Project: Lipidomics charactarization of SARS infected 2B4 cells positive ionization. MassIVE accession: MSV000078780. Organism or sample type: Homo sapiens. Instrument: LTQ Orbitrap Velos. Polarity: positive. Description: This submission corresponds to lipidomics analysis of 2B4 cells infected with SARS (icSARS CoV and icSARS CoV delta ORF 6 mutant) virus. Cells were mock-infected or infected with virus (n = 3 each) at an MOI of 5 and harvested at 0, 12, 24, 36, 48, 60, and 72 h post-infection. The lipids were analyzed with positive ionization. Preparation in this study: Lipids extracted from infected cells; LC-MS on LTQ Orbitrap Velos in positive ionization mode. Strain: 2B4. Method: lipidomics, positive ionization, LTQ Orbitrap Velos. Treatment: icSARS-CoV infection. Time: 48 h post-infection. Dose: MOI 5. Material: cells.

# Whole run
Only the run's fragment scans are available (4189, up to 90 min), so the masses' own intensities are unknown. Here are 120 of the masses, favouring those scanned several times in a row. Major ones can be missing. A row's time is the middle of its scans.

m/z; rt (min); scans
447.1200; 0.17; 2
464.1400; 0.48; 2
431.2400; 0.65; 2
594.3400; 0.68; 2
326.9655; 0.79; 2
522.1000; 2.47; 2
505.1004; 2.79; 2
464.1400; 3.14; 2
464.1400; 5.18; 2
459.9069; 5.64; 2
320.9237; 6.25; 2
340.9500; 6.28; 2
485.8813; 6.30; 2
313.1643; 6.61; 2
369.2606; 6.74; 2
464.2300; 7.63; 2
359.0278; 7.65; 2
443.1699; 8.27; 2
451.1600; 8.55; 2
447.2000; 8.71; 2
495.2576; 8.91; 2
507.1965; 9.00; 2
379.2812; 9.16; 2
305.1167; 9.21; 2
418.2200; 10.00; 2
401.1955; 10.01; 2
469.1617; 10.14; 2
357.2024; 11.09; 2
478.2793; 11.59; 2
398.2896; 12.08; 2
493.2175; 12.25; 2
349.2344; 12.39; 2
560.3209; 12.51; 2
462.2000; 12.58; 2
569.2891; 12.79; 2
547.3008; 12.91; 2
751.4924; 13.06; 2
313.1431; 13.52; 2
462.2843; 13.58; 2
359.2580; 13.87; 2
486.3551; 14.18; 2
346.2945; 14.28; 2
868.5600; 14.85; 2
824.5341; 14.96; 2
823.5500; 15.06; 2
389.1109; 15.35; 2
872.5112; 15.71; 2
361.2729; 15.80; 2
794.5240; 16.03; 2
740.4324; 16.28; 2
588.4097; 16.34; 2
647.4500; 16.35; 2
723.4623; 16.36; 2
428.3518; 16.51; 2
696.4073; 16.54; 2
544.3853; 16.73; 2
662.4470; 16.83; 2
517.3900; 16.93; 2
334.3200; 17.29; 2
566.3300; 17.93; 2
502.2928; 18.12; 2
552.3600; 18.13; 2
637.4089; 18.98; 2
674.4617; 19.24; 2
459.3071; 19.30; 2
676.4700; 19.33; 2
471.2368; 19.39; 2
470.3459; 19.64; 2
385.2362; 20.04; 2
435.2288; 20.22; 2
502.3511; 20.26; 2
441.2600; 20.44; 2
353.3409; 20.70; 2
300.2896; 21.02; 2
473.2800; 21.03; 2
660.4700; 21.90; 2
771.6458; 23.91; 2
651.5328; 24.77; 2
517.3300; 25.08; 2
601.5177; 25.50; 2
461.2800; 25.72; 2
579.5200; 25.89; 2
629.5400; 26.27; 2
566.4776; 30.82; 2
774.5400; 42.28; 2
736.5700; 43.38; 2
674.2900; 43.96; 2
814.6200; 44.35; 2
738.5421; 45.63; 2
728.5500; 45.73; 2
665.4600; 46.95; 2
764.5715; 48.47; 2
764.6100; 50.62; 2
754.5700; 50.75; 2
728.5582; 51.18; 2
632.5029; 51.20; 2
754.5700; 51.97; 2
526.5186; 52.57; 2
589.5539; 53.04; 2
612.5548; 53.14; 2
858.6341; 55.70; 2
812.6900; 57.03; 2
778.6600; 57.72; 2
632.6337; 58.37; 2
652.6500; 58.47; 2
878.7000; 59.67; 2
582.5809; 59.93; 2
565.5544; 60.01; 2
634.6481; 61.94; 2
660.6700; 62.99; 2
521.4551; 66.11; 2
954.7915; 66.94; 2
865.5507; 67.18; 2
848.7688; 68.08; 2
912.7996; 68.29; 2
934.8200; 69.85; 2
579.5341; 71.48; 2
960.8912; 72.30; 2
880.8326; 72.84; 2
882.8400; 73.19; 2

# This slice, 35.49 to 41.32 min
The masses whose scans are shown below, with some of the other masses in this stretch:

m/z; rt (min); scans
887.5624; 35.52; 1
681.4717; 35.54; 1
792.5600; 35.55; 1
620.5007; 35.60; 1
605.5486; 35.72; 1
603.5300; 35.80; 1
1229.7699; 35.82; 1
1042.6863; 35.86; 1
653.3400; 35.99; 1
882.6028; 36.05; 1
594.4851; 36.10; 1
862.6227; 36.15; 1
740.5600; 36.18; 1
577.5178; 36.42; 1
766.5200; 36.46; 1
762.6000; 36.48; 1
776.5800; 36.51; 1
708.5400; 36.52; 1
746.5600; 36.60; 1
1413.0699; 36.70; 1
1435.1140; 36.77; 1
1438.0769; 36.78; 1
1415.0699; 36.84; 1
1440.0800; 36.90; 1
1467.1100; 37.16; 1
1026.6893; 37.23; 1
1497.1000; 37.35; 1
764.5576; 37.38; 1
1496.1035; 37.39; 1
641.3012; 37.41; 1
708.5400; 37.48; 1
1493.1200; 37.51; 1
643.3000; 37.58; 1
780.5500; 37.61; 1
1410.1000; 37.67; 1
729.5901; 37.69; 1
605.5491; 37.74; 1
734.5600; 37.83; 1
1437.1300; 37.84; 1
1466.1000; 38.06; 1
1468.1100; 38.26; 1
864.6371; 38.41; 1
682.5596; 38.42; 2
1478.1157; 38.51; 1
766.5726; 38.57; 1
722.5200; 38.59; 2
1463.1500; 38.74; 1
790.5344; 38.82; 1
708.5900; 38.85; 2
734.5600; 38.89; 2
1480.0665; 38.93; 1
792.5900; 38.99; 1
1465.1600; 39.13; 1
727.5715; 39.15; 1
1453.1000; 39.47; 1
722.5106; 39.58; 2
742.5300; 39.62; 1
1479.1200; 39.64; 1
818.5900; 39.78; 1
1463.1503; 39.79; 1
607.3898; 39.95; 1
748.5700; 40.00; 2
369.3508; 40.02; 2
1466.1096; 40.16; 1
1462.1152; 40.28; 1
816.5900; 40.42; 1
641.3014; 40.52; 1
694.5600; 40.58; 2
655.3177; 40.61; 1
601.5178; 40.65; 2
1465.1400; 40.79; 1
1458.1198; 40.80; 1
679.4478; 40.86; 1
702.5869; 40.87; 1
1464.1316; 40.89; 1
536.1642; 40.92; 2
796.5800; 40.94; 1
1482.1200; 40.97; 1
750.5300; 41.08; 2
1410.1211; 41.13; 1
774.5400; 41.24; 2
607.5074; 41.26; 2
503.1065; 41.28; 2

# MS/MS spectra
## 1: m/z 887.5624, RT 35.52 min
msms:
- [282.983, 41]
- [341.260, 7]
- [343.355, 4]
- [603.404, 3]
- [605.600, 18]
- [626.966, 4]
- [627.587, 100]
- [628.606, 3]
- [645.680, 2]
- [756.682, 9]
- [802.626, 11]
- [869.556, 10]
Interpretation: The ion is C45H85NaO13P+. A better scan would help confirm this.

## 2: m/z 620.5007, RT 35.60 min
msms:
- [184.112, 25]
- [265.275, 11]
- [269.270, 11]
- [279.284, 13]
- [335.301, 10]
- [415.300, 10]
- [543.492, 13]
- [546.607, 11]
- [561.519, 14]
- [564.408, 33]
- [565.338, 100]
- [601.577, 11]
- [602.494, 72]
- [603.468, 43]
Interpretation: The ion is C34H71NO6P+. A better scan would help confirm this.

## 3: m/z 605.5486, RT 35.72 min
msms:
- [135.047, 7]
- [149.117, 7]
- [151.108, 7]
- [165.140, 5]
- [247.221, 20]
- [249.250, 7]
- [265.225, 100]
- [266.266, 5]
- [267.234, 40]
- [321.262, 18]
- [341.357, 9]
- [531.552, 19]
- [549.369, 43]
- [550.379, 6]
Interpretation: Best ion formula, uncertain: C39H73O4+. A better scan would help confirm this.

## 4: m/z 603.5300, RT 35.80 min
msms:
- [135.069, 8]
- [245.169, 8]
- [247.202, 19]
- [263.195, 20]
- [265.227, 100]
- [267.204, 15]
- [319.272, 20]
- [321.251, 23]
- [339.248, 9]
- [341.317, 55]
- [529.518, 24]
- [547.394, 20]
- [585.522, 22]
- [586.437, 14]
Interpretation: Best ion formula, uncertain: C39H71O4+. A better scan would help confirm this. Some main peaks are unassigned, so the spectrum may be mixed.

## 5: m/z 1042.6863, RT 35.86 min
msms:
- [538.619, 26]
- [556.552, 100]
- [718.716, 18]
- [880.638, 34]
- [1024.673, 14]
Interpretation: Losses from the precursor: H2O to 1024.673, C6H10O5 to 880.638. Formula: undetermined. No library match.

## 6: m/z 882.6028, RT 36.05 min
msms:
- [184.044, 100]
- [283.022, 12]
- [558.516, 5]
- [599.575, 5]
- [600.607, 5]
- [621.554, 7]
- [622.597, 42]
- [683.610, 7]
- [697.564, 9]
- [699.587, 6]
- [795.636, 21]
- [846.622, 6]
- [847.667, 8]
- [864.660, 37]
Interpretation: Best ion formula, uncertain: C52H85NO8P+. A better scan would help confirm this.

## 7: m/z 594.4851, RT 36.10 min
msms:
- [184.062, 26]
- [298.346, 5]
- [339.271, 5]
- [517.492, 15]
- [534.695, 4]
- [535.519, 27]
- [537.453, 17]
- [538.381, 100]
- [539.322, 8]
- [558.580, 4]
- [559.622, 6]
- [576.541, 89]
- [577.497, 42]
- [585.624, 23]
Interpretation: Best ion formula, uncertain: C32H69NO6P+. A better scan would help confirm this. Some main peaks are unassigned, so the spectrum may be mixed.

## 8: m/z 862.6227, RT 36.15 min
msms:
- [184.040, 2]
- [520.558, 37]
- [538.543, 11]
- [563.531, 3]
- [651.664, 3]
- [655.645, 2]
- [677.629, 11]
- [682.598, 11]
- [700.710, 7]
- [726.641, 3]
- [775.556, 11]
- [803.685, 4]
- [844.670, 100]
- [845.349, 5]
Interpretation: Best ion formula, uncertain: C46H88NO13+. A better scan would help confirm this. Some main peaks are unassigned, so the spectrum may be mixed.

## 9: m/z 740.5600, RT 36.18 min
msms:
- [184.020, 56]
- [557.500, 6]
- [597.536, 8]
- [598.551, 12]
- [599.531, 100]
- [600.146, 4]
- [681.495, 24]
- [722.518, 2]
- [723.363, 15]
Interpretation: Best ion formula, uncertain: C42H79NO7P+. A better scan would help confirm this.

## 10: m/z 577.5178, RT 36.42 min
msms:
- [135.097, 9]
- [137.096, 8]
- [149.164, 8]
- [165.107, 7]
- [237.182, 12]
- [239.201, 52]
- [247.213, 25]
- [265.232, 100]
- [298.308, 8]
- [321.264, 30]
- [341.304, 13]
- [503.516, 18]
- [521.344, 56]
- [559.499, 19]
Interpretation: The ion is C37H69O4+. A better scan would help confirm this.

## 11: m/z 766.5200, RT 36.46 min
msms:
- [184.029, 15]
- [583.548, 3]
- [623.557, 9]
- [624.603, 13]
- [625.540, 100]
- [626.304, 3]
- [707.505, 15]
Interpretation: Best ion formula, uncertain: C43H75NO8P+. The selected precursor is its M+2 isotope peak.

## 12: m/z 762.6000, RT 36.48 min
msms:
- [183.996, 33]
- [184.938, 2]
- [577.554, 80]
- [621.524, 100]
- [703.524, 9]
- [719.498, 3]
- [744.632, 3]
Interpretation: Best ion formula, uncertain: C42H85NO8P+. Confidence 0.72.
Peak assignments: 703.524: C39H76O8P+ (loss of C3H9N) | 621.524: C35H74O6P+ (loss of C7H11NO2) | 577.554: C38H73O3+ (loss of C4H12NO5P)

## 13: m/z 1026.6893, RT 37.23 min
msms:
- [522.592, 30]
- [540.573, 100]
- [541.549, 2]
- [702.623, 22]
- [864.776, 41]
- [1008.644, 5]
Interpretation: Best ion formula, uncertain: C52H100NO18+. A better scan would help confirm this. Some main peaks are unassigned, so the spectrum may be mixed.

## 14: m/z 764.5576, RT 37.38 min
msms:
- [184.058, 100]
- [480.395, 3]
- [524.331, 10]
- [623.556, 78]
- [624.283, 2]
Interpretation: Best ion formula, uncertain: C44H79NO7P+.

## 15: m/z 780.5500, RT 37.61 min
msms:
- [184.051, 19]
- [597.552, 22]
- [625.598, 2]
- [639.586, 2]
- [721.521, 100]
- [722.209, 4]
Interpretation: Best ion formula, uncertain: C44H79NO8P+. A better scan would help confirm this.

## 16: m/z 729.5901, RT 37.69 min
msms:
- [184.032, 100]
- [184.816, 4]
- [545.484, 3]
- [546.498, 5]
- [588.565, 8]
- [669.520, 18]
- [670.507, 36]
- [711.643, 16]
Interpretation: Best ion formula, uncertain: C41H82N2O6P+. A better scan would help confirm this.

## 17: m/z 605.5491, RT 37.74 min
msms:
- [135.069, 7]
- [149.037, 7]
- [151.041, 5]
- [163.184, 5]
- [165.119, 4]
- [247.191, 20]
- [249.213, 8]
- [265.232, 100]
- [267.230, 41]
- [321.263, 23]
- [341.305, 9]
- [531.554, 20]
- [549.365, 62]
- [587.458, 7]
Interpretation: The ion is C39H73O4+. A better scan would help confirm this.

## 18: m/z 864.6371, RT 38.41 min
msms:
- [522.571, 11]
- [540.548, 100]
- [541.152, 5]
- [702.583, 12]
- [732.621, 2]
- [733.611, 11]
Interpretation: The ion is C46H90NO13+. Confidence 0.94. Class: Sphingolipids. A better scan would help confirm this.

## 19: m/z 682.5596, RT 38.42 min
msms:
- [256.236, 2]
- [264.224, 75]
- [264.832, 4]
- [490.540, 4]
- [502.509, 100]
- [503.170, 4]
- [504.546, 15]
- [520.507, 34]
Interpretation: Likely inorganic or metal-containing ion. Confidence 0.80.

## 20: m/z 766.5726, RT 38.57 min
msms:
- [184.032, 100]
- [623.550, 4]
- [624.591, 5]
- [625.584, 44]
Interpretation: Best ion formula, uncertain: C44H81NO7P+. Confidence 0.85.
Peak assignments: 624.591: C39H78NO4+ (loss of C5H3O3P)

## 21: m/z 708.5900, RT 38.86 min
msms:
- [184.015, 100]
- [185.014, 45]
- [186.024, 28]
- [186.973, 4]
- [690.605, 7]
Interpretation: Candidate ion formulas, none certain: C39H83NO7P+ 0.26. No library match.

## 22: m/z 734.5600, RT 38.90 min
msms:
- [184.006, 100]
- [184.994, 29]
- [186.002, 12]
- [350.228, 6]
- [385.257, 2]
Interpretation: Candidate ion formulas, none certain: C40H82NO6P2+ 0.29. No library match.

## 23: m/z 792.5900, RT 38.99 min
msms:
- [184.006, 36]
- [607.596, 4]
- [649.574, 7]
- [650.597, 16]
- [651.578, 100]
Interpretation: Best ion formula, uncertain: C46H83NO7P+.

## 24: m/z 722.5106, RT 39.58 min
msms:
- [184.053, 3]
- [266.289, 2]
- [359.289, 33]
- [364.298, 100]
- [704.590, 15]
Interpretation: The ion is C41H73NO7P+. Confidence 0.98. Class: Glycerophospholipids. A better scan would help confirm this.

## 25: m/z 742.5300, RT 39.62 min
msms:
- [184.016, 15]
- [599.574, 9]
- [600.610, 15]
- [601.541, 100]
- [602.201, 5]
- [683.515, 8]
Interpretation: Best ion formula, uncertain: C39H78NNaO8P+. A better scan would help confirm this.

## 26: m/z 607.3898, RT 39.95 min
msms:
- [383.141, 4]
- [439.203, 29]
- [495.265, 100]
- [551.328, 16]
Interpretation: Ion C38H56O4P+, likely [M+H]+ of C38H55O4P; structure open. Confidence 0.88.
Candidates for C38H55O4P [M+H]+, with the chance of each: CC(C)(C)c1ccc(OP(=O)(Oc2ccc(C(C)(C)C)cc2C(C)(C)C)Oc2ccc(C(C)(C)C)cc2C(C)(C)C)cc1 (in silico), p=0.16 | (2-tert-butylphenyl) bis(2,4-ditert-butylphenyl) phosphate, CC(C)(C)c1ccc(OP(=O)(Oc2ccccc2C(C)(C)C)Oc2ccc(C(C)(C)C)cc2C(C)(C)C)c(C(C)(C)C)c1, p=0.04 | none of these, p=0.80
Peak assignments: 551.328: C34H48O4P+ (loss of C4H8) | 495.265: C30H40O4P+ (loss of C8H16) | 439.203: C26H32O4P+ (loss of C12H24)

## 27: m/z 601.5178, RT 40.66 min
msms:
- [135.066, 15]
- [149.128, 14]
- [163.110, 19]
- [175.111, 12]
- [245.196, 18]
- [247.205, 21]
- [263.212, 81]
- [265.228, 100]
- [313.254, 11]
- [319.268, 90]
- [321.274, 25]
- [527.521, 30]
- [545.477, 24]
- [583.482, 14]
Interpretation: Best ion formula, uncertain: C39H69O4+. Some main peaks are unassigned, so the spectrum may be mixed.

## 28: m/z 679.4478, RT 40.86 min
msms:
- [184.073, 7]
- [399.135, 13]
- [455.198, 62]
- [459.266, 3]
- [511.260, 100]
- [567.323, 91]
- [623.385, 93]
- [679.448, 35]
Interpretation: Ion C42H64O5P+, likely [M+H]+ of C42H63O5P; structure open. Confidence 0.81. Class: Organic phosphoric acids and derivatives.
Peak assignments: 679.448: precursor | 623.385: C38H56O5P+ (loss of C4H8) | 567.323: C34H48O5P+ (loss of C8H16) | 511.260: C30H40O5P+ (loss of C12H24) | 455.198: C26H32O5P+ | 399.135: C22H24O5P+

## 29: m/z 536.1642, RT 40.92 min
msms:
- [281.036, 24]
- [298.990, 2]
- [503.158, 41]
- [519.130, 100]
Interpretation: Likely siloxane background ion. A better scan would help confirm this. Confidence 0.93.

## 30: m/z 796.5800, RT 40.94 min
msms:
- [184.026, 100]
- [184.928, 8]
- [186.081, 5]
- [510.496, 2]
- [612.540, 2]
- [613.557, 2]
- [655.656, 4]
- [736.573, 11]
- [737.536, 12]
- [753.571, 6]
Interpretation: Best ion formula, uncertain: C45H83NO8P+. A better scan would help confirm this. Some main peaks are unassigned, so the spectrum may be mixed.

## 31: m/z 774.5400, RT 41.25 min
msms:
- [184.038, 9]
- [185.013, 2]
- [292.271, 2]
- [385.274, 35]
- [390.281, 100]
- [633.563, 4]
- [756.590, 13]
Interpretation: Best ion formula, uncertain: C45H77NO7P+.

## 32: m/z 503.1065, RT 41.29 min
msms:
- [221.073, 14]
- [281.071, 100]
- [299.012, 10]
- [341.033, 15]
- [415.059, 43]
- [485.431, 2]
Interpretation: Likely siloxane background ion. A better scan would help confirm this. Confidence 0.93.

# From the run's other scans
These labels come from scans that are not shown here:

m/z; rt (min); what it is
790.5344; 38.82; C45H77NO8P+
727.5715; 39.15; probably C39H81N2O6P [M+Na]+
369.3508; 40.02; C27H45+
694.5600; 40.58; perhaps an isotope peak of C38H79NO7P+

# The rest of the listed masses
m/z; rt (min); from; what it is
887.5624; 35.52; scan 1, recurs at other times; probably C45H85NaO13P+ (perhaps background, or a peak's tail)
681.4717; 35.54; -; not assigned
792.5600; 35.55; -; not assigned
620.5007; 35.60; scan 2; probably C34H71NO6P+
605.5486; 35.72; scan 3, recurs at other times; tentatively C39H73O4+ (perhaps background, or a peak's tail)
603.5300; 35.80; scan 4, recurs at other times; tentatively C39H71O4+ (the spectrum may be mixed) (perhaps background, or a peak's tail)
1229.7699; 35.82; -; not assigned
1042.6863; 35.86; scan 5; not assigned
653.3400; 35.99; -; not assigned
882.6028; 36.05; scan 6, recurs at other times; tentatively C52H85NO8P+ (perhaps background, or a peak's tail)
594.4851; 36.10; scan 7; tentatively C32H69NO6P+ (the spectrum may be mixed)
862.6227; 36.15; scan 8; tentatively C46H88NO13+ (the spectrum may be mixed)
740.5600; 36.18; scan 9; tentatively C42H79NO7P+
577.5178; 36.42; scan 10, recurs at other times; probably C37H69O4+ (perhaps background, or a peak's tail)
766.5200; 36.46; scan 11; perhaps an isotope peak of C43H75NO8P+
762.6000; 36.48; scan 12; tentatively C42H85NO8P+
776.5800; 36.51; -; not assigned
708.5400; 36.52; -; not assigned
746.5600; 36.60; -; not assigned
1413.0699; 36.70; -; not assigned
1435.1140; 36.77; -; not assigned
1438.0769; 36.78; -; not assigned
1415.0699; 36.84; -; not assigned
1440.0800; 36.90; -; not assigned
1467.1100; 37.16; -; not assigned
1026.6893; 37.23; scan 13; tentatively C52H100NO18+ (the spectrum may be mixed)
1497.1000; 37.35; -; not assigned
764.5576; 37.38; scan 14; tentatively C44H79NO7P+
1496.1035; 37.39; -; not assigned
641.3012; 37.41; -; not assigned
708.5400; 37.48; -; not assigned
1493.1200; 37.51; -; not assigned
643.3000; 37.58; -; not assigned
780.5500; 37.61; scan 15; tentatively C44H79NO8P+
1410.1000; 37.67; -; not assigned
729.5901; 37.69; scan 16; tentatively C41H82N2O6P+
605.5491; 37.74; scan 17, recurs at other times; probably C39H73O4+ (perhaps background, or a peak's tail)
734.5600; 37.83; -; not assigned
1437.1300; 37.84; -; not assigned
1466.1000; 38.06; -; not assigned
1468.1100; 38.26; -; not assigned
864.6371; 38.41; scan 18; probably C46H90NO13+
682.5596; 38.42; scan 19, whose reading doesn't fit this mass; not assigned
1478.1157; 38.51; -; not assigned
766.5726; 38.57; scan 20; tentatively C44H81NO7P+
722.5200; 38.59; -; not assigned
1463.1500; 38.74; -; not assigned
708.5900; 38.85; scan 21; not assigned
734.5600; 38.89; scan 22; not assigned
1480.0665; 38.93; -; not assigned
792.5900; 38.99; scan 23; tentatively C46H83NO7P+
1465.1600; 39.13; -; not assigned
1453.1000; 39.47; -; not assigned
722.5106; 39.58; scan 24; probably C41H73NO7P+
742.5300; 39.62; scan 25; tentatively C39H78NNaO8P+
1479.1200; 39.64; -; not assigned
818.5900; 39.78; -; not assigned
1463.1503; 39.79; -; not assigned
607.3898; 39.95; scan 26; probably C38H55O4P [M+H]+
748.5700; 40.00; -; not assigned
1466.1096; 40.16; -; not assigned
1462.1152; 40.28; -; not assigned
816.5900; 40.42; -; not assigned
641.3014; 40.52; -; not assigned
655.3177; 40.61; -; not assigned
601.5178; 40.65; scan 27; tentatively C39H69O4+ (the spectrum may be mixed)
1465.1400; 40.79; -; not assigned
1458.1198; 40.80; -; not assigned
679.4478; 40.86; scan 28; probably C42H63O5P [M+H]+
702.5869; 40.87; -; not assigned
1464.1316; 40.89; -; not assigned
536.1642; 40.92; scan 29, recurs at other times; probably a siloxane background ion (perhaps background, or a peak's tail)
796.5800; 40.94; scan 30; tentatively C45H83NO8P+ (the spectrum may be mixed)
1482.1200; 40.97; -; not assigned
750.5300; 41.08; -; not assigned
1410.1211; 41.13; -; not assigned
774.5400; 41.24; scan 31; tentatively C45H77NO7P+
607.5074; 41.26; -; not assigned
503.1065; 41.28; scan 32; probably a siloxane background ion